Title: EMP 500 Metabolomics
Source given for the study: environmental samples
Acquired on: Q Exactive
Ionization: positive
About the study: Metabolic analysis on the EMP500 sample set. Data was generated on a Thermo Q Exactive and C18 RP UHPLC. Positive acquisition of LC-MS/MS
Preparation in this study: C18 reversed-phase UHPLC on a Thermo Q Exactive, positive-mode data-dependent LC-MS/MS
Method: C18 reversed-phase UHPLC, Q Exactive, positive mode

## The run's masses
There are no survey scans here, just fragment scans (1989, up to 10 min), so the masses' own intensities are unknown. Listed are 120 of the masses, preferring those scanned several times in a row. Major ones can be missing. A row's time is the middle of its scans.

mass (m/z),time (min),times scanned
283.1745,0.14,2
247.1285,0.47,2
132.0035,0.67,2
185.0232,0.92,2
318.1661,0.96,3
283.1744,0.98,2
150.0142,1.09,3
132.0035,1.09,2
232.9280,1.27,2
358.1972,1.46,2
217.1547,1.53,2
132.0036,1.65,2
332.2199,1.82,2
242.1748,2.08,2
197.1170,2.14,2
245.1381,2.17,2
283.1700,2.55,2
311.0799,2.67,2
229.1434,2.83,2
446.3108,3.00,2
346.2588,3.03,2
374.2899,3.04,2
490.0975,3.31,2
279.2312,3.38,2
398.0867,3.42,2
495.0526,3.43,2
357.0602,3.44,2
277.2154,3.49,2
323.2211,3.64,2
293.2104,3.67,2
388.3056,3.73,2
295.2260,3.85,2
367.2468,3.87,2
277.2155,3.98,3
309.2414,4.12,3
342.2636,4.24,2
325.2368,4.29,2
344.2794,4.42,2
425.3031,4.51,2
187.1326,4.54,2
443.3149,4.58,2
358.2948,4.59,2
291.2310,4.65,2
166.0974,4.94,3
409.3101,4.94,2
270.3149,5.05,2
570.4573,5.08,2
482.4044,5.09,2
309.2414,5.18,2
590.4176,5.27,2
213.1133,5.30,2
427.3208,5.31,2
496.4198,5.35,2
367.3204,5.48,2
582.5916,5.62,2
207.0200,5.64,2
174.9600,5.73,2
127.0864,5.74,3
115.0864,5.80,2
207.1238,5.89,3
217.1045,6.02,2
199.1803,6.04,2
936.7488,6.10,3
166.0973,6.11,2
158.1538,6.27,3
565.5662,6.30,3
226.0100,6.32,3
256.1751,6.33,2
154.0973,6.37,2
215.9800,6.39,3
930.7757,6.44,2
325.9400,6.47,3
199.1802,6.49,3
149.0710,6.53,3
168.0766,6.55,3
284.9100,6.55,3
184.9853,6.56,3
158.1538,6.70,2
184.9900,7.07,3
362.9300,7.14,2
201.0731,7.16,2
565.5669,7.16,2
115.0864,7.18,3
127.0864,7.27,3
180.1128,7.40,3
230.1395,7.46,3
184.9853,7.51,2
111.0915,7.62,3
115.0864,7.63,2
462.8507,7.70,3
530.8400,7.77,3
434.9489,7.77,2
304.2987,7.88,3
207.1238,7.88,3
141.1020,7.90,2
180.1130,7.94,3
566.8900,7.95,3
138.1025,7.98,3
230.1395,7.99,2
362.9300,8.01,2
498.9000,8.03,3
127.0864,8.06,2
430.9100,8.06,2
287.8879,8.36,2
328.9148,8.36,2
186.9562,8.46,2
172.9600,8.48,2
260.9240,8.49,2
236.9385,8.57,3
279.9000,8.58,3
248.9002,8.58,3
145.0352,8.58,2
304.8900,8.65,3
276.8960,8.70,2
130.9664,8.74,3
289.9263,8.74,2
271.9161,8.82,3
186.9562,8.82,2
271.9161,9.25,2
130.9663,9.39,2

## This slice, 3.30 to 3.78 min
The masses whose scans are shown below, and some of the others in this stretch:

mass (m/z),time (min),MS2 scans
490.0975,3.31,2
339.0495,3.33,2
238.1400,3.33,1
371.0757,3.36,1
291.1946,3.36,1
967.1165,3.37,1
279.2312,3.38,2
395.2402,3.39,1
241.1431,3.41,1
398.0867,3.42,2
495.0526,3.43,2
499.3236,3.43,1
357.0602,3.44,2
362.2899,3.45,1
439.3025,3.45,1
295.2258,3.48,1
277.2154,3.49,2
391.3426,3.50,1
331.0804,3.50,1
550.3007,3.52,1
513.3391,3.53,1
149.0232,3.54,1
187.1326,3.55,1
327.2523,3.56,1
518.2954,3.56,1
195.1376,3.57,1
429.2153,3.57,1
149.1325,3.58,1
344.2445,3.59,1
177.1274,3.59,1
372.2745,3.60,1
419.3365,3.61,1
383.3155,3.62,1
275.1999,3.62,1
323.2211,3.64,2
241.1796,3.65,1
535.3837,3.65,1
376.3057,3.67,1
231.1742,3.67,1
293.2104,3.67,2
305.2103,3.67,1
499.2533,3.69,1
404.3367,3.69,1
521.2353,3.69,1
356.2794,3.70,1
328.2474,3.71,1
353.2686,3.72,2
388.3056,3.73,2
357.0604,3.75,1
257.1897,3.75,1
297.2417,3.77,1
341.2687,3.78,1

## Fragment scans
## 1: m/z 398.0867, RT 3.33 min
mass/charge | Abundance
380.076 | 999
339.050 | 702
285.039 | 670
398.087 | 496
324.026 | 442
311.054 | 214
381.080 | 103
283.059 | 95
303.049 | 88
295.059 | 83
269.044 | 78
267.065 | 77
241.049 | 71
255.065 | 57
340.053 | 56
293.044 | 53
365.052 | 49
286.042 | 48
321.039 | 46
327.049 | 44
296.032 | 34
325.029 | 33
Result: Ion formula C20H16NO8+; adduct and structure open.
Assigned peaks: m/z 241.049 C14H9O4+; m/z 255.065 C15H11O4+; m/z 267.065 C16H11O4+; m/z 269.044 C15H9O5+; m/z 283.059 C16H11O5+; m/z 285.039 C15H9O6+; m/z 293.044 C17H9O5+; m/z 295.059 C17H11O5+; m/z 303.049 C15H11O7+; m/z 311.054 C17H11O6+; m/z 327.049 C17H11O7+; m/z 339.050 C18H11O7+; m/z 380.076 C20H14NO7+; m/z 398.087 precursor

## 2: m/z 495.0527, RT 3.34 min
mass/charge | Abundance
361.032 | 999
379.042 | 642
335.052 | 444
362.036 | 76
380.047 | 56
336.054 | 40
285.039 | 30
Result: [M+Na]+ of C22H16O12: Fumarprotocetraric Acid, Cc1cc(O)c(C=O)c2c1C(=O)Oc1c(COC(=O)C=CC(=O)O)c(O)c(C(=O)O)c(C)c1O2. Class: Depsides and depsidones.
Candidates for C22H16O12 [M+Na]+, with the chance of each: Fumarprotocetraric Acid, Cc1cc(O)c(C=O)c2c1C(=O)Oc1c(COC(=O)C=CC(=O)O)c(O)c(C(=O)O)c(C)c1O2 (0.93); Cc1cc(O)c(C=O)c2c1C(=O)Oc1c(CC(=O)OC=CC(=O)O)c(O)c(C(=O)O)c(C)c1O2 (0.05); not listed (0.02)
Assigned peaks: m/z 335.052 C17H12NaO6+; m/z 361.032 C18H10NaO7+; m/z 379.042 C18H12NaO8+

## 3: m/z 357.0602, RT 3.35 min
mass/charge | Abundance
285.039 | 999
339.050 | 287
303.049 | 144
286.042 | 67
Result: Ion formula C18H13O8+; adduct and structure open.
Assigned peaks: m/z 285.039 C15H9O6+; m/z 303.049 C15H11O7+; m/z 339.050 C18H11O7+

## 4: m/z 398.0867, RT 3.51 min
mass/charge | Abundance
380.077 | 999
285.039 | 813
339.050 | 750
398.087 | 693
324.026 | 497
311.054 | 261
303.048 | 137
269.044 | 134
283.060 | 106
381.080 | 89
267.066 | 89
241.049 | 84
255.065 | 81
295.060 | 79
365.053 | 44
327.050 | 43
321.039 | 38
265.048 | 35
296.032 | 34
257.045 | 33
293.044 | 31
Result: Ion formula C20H16NO8+; adduct and structure open.
Assigned peaks: m/z 241.049 C14H9O4+; m/z 255.065 C15H11O4+; m/z 267.066 C16H11O4+; m/z 269.044 C15H9O5+; m/z 283.060 C16H11O5+; m/z 285.039 C15H9O6+; m/z 295.060 C17H11O5+; m/z 311.054 C17H11O6+; m/z 327.050 C17H11O7+; m/z 339.050 C18H11O7+; m/z 380.077 C20H14NO7+; m/z 398.087 precursor

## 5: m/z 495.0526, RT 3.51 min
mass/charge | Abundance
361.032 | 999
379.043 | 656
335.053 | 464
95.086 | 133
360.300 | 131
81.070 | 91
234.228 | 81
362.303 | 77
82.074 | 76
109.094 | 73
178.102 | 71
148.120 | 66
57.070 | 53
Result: Likely Fumarprotocetraric Acid, Cc1cc(O)c(C=O)c2c1C(=O)Oc1c(COC(=O)C=CC(=O)O)c(O)c(C(=O)O)c(C)c1O2 (C22H16O12, [M+Na]+). Class: Depsides and depsidones.
Candidates for C22H16O12 [M+Na]+, with the chance of each: Fumarprotocetraric Acid, Cc1cc(O)c(C=O)c2c1C(=O)Oc1c(COC(=O)C=CC(=O)O)c(O)c(C(=O)O)c(C)c1O2 (0.90); Cc1cc(O)c(C=O)c2c1C(=O)Oc1c(CC(=O)OC=CC(=O)O)c(O)c(C(=O)O)c(C)c1O2 (0.07); not listed (0.03)
Assigned peaks: m/z 81.070 C6H9+; m/z 335.053 C17H12NaO6+

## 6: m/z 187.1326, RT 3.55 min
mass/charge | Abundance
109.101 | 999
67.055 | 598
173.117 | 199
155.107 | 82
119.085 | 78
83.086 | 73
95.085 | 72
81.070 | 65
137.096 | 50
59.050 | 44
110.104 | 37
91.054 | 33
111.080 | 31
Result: Ion C10H19O3+, likely [M+H]+ of C10H18O3; structure open.
Candidates for C10H18O3 [M+H]+, with the chance of each: Methyl 9-oxononanoate, COC(=O)CCCCCCCC=O (0.33); not listed (0.67)
Assigned peaks: m/z 59.050 C3H7O+; m/z 67.055 C5H7+; m/z 81.070 C6H9+; m/z 83.086 C6H11+; m/z 95.085 C7H11+; m/z 109.101 C8H13+; m/z 119.085 C9H11+; m/z 137.096 C9H13O+; m/z 155.107 C9H15O2+; m/z 173.117 C9H17O3+

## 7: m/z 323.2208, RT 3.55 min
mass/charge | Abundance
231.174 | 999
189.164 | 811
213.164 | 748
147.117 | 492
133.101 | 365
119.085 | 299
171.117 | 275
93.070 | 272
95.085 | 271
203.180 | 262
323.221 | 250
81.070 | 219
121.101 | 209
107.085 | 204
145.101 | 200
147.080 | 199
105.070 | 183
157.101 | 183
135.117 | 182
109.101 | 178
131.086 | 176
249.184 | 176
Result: Ion formula C19H31O4+; adduct and structure open.
Assigned peaks: m/z 81.070 C6H9+; m/z 93.070 C7H9+; m/z 95.085 C7H11+; m/z 105.070 C8H9+; m/z 107.085 C8H11+; m/z 109.101 C8H13+; m/z 119.085 C9H11+; m/z 121.101 C9H13+; m/z 131.086 C10H11+; m/z 133.101 C10H13+; m/z 135.117 C10H15+; m/z 145.101 C11H13+; m/z 147.080 C10H11O+; m/z 147.117 C11H15+; m/z 157.101 C12H13+; m/z 171.117 C13H15+; m/z 189.164 C14H21+; m/z 203.180 C15H23+; m/z 213.164 C16H21+; m/z 231.174 C16H23O+; m/z 249.184 C16H25O2+; m/z 323.221 precursor

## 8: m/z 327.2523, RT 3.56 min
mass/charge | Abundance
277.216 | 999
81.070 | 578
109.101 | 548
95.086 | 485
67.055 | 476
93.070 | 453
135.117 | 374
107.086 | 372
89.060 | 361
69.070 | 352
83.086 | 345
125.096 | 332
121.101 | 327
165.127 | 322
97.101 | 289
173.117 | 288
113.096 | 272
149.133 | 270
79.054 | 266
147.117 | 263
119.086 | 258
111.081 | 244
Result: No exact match. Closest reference: FA 18:1;O methyl ester ([M+H-H2O]+ 295.2632), shifted by +31.9898 (+O2). Ion formula C19H35O4+. Most simply two more oxygens, position undetermined. The link is tentative.
Assigned peaks: m/z 67.055 C5H7+; m/z 69.070 C5H9+; m/z 79.054 C6H7+; m/z 81.070 C6H9+; m/z 83.086 C6H11+; m/z 93.070 C7H9+; m/z 95.086 C7H11+; m/z 97.101 C7H13+; m/z 107.086 C8H11+; m/z 109.101 C8H13+; m/z 111.081 C7H11O+; m/z 119.086 C9H11+; m/z 121.101 C9H13+; m/z 125.096 C8H13O+; m/z 135.117 C10H15+; m/z 147.117 C11H15+; m/z 149.133 C11H17+; m/z 165.127 C11H17O+; m/z 277.216 C18H29O2+

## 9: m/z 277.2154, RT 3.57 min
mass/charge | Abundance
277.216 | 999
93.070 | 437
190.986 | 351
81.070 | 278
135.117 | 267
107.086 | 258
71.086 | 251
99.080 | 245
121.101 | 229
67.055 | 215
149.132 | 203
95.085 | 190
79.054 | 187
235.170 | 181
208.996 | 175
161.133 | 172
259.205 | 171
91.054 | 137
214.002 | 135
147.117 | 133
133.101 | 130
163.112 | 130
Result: Ion formula C18H29O2+; adduct and structure open. Possibly formed in the source.
Assigned peaks: m/z 67.055 C5H7+; m/z 71.086 C5H11+; m/z 79.054 C6H7+; m/z 81.070 C6H9+; m/z 91.054 C7H7+; m/z 93.070 C7H9+; m/z 95.085 C7H11+; m/z 99.080 C6H11O+; m/z 107.086 C8H11+; m/z 121.101 C9H13+; m/z 133.101 C10H13+; m/z 135.117 C10H15+; m/z 147.117 C11H15+; m/z 149.132 C11H17+; m/z 161.133 C12H17+; m/z 163.112 C11H15O+; m/z 235.170 C15H23O2+; m/z 259.205 C18H27O+; m/z 277.216 precursor

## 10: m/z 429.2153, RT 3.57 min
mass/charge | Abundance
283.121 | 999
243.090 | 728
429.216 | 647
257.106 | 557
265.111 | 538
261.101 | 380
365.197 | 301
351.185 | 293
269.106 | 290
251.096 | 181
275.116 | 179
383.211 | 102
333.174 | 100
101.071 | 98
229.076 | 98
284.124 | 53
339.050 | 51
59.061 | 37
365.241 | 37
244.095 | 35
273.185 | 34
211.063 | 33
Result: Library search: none. Ranked ion formulas (unconfirmed): C19H33N4O5S+, score 0.24. Precursor loses CH2O2 to 383.211. Fragments with one fitting formula: 101.071 C4H9N2O+.

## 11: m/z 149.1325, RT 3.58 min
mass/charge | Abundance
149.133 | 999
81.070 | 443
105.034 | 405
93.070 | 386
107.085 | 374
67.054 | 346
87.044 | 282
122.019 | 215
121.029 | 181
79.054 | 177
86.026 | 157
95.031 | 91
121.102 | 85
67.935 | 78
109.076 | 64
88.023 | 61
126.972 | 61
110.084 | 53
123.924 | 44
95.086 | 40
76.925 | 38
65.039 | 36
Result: Ion formula C11H17+; adduct and structure open.
Assigned peaks: m/z 65.039 C5H5+; m/z 67.054 C5H7+; m/z 79.054 C6H7+; m/z 81.070 C6H9+; m/z 93.070 C7H9+; m/z 95.086 C7H11+; m/z 107.085 C8H11+; m/z 121.102 C9H13+; m/z 149.133 precursor

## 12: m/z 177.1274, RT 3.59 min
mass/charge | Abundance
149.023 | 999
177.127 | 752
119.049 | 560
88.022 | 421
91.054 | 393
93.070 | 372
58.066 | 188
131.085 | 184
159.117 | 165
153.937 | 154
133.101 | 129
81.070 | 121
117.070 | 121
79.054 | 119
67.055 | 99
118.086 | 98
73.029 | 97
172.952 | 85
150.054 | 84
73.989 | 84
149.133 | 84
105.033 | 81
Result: Ion formula probably C12H17O+.
Candidates for C12H16O [M+H]+, with the chance of each: 3,3a,4,6,7,8,8a,8b-octahydro-2H-as-indacen-1-one, O=C1CCC2CC=C3CCCC3C12 (0.05); 8-methylidenetricyclo[3.3.3.01,5]undecan-2-one, C=C1CCC23CCCC12C(=O)CC3 (0.04); 2,3,6,7,8,9-hexahydro-1H-cyclopenta[9]annulen-10-one, O=C1CCCCC=CC2=C1CCC2 (0.04); 3,3a,4,5,6,7,8,8b-octahydro-1H-cyclopenta[a]inden-2-one, O=C1CC2CC3=C(CCCC3)C2C1 (0.03); not listed (0.84)
Assigned peaks: m/z 67.055 C5H7+; m/z 79.054 C6H7+; m/z 81.070 C6H9+; m/z 91.054 C7H7+; m/z 93.070 C7H9+; m/z 105.033 C7H5O+; m/z 117.070 C9H9+; m/z 119.049 C8H7O+; m/z 131.085 C10H11+; m/z 133.101 C10H13+; m/z 149.133 C11H17+; m/z 159.117 C12H15+; m/z 177.127 precursor

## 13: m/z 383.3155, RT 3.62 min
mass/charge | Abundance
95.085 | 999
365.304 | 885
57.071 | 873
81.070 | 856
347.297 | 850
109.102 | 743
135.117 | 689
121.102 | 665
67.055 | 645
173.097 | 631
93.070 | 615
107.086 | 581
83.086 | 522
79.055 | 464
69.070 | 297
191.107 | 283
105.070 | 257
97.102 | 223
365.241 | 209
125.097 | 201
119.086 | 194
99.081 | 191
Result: Ion formula C23H43O4+; adduct and structure open.
Assigned peaks: m/z 57.071 C4H9+; m/z 67.055 C5H7+; m/z 69.070 C5H9+; m/z 79.055 C6H7+; m/z 81.070 C6H9+; m/z 83.086 C6H11+; m/z 93.070 C7H9+; m/z 95.085 C7H11+; m/z 97.102 C7H13+; m/z 99.081 C6H11O+; m/z 105.070 C8H9+; m/z 107.086 C8H11+; m/z 109.102 C8H13+; m/z 119.086 C9H11+; m/z 121.102 C9H13+; m/z 135.117 C10H15+; m/z 173.097 C12H13O+; m/z 191.107 C12H15O2+; m/z 365.304 C23H41O3+

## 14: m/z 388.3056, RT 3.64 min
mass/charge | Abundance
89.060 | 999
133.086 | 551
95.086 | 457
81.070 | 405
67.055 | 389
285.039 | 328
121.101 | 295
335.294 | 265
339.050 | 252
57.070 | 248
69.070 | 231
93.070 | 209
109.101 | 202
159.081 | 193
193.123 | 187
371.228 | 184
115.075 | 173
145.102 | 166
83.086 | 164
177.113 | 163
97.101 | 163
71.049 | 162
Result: Ion C21H42NO5+, likely [M+NH4]+ of C21H38O5; structure open.
Assigned peaks: m/z 57.070 C4H9+; m/z 67.055 C5H7+; m/z 69.070 C5H9+; m/z 71.049 C4H7O+; m/z 81.070 C6H9+; m/z 83.086 C6H11+; m/z 93.070 C7H9+; m/z 95.086 C7H11+; m/z 97.101 C7H13+; m/z 109.101 C8H13+; m/z 115.075 C6H11O2+; m/z 121.101 C9H13+; m/z 145.102 C11H13+; m/z 159.081 C11H11O+; m/z 193.123 C12H17O2+

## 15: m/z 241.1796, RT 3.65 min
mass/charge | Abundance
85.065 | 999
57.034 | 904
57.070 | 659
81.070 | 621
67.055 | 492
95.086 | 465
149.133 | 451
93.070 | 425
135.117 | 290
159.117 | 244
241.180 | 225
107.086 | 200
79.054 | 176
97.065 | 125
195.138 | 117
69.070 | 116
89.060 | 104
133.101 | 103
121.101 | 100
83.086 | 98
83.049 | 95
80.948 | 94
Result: Tentatively the lipid FA 12:2;O ethyl ester (C14H24O3, [M+H]+).
Assigned peaks: m/z 57.034 C3H5O+; m/z 57.070 C4H9+; m/z 67.055 C5H7+; m/z 69.070 C5H9+; m/z 79.054 C6H7+; m/z 81.070 C6H9+; m/z 83.049 C5H7O+; m/z 83.086 C6H11+; m/z 85.065 C5H9O+; m/z 93.070 C7H9+; m/z 95.086 C7H11+; m/z 97.065 C6H9O+; m/z 107.086 C8H11+; m/z 121.101 C9H13+; m/z 135.117 C10H15+; m/z 149.133 C11H17+; m/z 159.117 C12H15+; m/z 195.138 C12H19O2+; m/z 241.180 precursor

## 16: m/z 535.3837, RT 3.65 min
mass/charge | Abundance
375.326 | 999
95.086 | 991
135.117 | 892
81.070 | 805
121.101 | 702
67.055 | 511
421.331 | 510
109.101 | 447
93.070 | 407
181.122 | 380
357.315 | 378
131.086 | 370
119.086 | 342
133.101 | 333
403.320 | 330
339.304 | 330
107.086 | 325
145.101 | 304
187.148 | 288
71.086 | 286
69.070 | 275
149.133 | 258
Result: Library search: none. Ranked ion formulas (unconfirmed): C28H55O9+, score 0.78. If right, neutral C28H54O9, [M+H]+. If C28H55O9+: fragments: 421.331 C26H45O4+, 403.320 C26H43O3+, 375.326 C25H43O2+, 357.315 C25H41O+, 339.304 C25H39+, 187.148 C14H19+, 181.122 C11H17O2+, 149.133 C11H17+, 145.101 C11H13+, 135.117 C10H15+, 133.101 C10H13+, 131.086 C10H11+, 121.101 C9H13+, 119.086 C9H11+, 109.101 C8H13+, 107.086 C8H11+, 95.086 C7H11+, 93.070 C7H9+, 81.070 C6H9+, 71.086 C5H11+, 69.070 C5H9+, 67.055 C5H7+.

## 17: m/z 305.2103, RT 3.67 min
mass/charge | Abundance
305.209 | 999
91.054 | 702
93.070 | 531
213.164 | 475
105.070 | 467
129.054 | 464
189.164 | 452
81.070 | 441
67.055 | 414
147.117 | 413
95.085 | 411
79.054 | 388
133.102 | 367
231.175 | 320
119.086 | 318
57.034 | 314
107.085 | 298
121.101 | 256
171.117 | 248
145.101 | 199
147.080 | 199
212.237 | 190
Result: Tentatively the lipid MG 16:4 (C19H30O4, [M+H-H2O]+).
Assigned peaks: m/z 57.034 C3H5O+; m/z 67.055 C5H7+; m/z 79.054 C6H7+; m/z 81.070 C6H9+; m/z 91.054 C7H7+; m/z 93.070 C7H9+; m/z 95.085 C7H11+; m/z 105.070 C8H9+; m/z 107.085 C8H11+; m/z 119.086 C9H11+; m/z 121.101 C9H13+; m/z 129.054 C6H9O3+; m/z 133.102 C10H13+; m/z 145.101 C11H13+; m/z 147.080 C10H11O+; m/z 147.117 C11H15+; m/z 171.117 C13H15+; m/z 189.164 C14H21+; m/z 213.164 C16H21+; m/z 231.175 C16H23O+; m/z 305.209 precursor

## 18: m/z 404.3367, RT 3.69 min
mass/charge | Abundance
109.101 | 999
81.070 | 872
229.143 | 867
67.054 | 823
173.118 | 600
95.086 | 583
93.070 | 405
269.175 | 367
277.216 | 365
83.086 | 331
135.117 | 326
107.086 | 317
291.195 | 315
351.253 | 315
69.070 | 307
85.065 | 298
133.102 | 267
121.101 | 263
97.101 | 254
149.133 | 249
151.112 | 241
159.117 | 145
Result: Ion C22H46NO5+, likely [M+NH4]+ of C22H42O5; structure open.
Assigned peaks: m/z 67.054 C5H7+; m/z 69.070 C5H9+; m/z 81.070 C6H9+; m/z 83.086 C6H11+; m/z 85.065 C5H9O+; m/z 93.070 C7H9+; m/z 95.086 C7H11+; m/z 97.101 C7H13+; m/z 107.086 C8H11+; m/z 109.101 C8H13+; m/z 121.101 C9H13+; m/z 133.102 C10H13+; m/z 135.117 C10H15+; m/z 149.133 C11H17+; m/z 151.112 C10H15O+; m/z 159.117 C12H15+; m/z 173.118 C9H17O3+

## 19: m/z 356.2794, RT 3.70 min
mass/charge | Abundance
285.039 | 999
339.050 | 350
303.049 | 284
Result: Ion formula probably C20H38NO4+. Another ion of the same compound would help confirm this. Some main peaks are unassigned, so the spectrum may be mixed.

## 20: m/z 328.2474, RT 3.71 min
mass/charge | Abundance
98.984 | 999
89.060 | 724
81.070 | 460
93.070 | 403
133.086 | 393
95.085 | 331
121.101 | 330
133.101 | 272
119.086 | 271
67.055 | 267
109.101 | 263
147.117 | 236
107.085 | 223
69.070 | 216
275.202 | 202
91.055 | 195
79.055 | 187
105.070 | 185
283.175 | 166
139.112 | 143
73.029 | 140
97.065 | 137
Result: Ion C18H34NO4+, likely [M+NH4]+ of C18H30O4; structure open. This scan alone may not settle the call.
Assigned peaks: m/z 67.055 C5H7+; m/z 69.070 C5H9+; m/z 73.029 C3H5O2+; m/z 79.055 C6H7+; m/z 81.070 C6H9+; m/z 91.055 C7H7+; m/z 93.070 C7H9+; m/z 95.085 C7H11+; m/z 97.065 C6H9O+; m/z 105.070 C8H9+; m/z 107.085 C8H11+; m/z 109.101 C8H13+; m/z 119.086 C9H11+; m/z 121.101 C9H13+; m/z 133.101 C10H13+; m/z 139.112 C9H15O+; m/z 147.117 C11H15+; m/z 275.202 C18H27O2+

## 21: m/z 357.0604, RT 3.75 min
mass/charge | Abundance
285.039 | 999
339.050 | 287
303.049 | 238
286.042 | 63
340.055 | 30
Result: Ion formula C18H13O8+; adduct and structure open.
Assigned peaks: m/z 285.039 C15H9O6+; m/z 303.049 C15H11O7+; m/z 339.050 C18H11O7+

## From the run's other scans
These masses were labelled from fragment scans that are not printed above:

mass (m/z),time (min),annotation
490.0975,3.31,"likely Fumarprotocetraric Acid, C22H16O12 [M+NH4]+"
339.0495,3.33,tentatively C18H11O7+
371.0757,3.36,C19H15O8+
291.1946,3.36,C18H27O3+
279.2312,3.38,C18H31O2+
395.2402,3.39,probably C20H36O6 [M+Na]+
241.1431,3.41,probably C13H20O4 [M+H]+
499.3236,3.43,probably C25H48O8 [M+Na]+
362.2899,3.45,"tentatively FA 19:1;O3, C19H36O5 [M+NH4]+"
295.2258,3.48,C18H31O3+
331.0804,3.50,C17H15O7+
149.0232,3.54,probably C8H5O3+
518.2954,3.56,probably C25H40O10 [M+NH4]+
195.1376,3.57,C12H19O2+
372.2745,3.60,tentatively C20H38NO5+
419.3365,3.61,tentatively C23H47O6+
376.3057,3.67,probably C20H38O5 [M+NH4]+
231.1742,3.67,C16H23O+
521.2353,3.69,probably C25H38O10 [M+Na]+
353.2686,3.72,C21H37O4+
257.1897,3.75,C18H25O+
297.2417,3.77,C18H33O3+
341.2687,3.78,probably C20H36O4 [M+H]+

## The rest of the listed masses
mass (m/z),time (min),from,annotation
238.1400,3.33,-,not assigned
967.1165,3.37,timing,probably [2M+Na]+ of the molecule that gives 495.0526 (Fumarprotocetraric Acid)
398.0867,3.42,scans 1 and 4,C20H16NO8+
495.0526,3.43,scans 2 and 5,"Fumarprotocetraric Acid, C22H16O12 [M+Na]+"
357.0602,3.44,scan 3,C18H13O8+
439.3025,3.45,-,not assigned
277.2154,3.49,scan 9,C18H29O2+
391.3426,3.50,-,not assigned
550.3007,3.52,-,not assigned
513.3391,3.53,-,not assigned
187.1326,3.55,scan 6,probably C10H18O3 [M+H]+
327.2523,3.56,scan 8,C19H35O4+
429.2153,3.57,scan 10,not assigned
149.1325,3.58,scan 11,C11H17+
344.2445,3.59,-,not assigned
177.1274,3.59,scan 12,tentatively C12H17O+
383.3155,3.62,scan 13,C23H43O4+
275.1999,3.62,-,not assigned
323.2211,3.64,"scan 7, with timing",probably [M+H]+ of the molecule that gives 305.2103 (tentatively MG 16:4)
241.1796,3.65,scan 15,"tentatively FA 12:2;O ethyl ester, C14H24O3 [M+H]+"
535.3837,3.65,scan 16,not assigned
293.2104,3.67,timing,probably [M+H-H2O]+ of the molecule that gives 328.2474 (C18H30O4)
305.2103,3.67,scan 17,"tentatively MG 16:4, C19H30O4 [M+H-H2O]+"
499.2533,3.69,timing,probably [M+H]+ of the molecule that gives 521.2353 (C25H38O10)
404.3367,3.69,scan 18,probably C22H42O5 [M+NH4]+
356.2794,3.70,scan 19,tentatively C20H38NO4+ (the spectrum may be mixed)
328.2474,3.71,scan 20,probably C18H30O4 [M+NH4]+
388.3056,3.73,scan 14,probably C21H38O5 [M+NH4]+
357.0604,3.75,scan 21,C18H13O8+

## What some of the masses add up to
- At 3.43 min, 2 masses probably come from one molecule, Fumarprotocetraric Acid (C22H16O12): 495.0526 [M+Na]+ and 967.1165 [2M+Na]+.
- At 3.67 min, 2 masses probably come from one molecule, tentatively MG 16:4 (C19H30O4): 305.2103 [M+H-H2O]+ and 323.2211 [M+H]+.
- At 3.69 min, 2 masses probably come from one molecule, C25H38O10: 521.2353 [M+Na]+ and 499.2533 [M+H]+.
- At 3.71 min, 2 masses probably come from one molecule, C18H30O4: 328.2474 [M+NH4]+ and 293.2104 [M+H-H2O]+.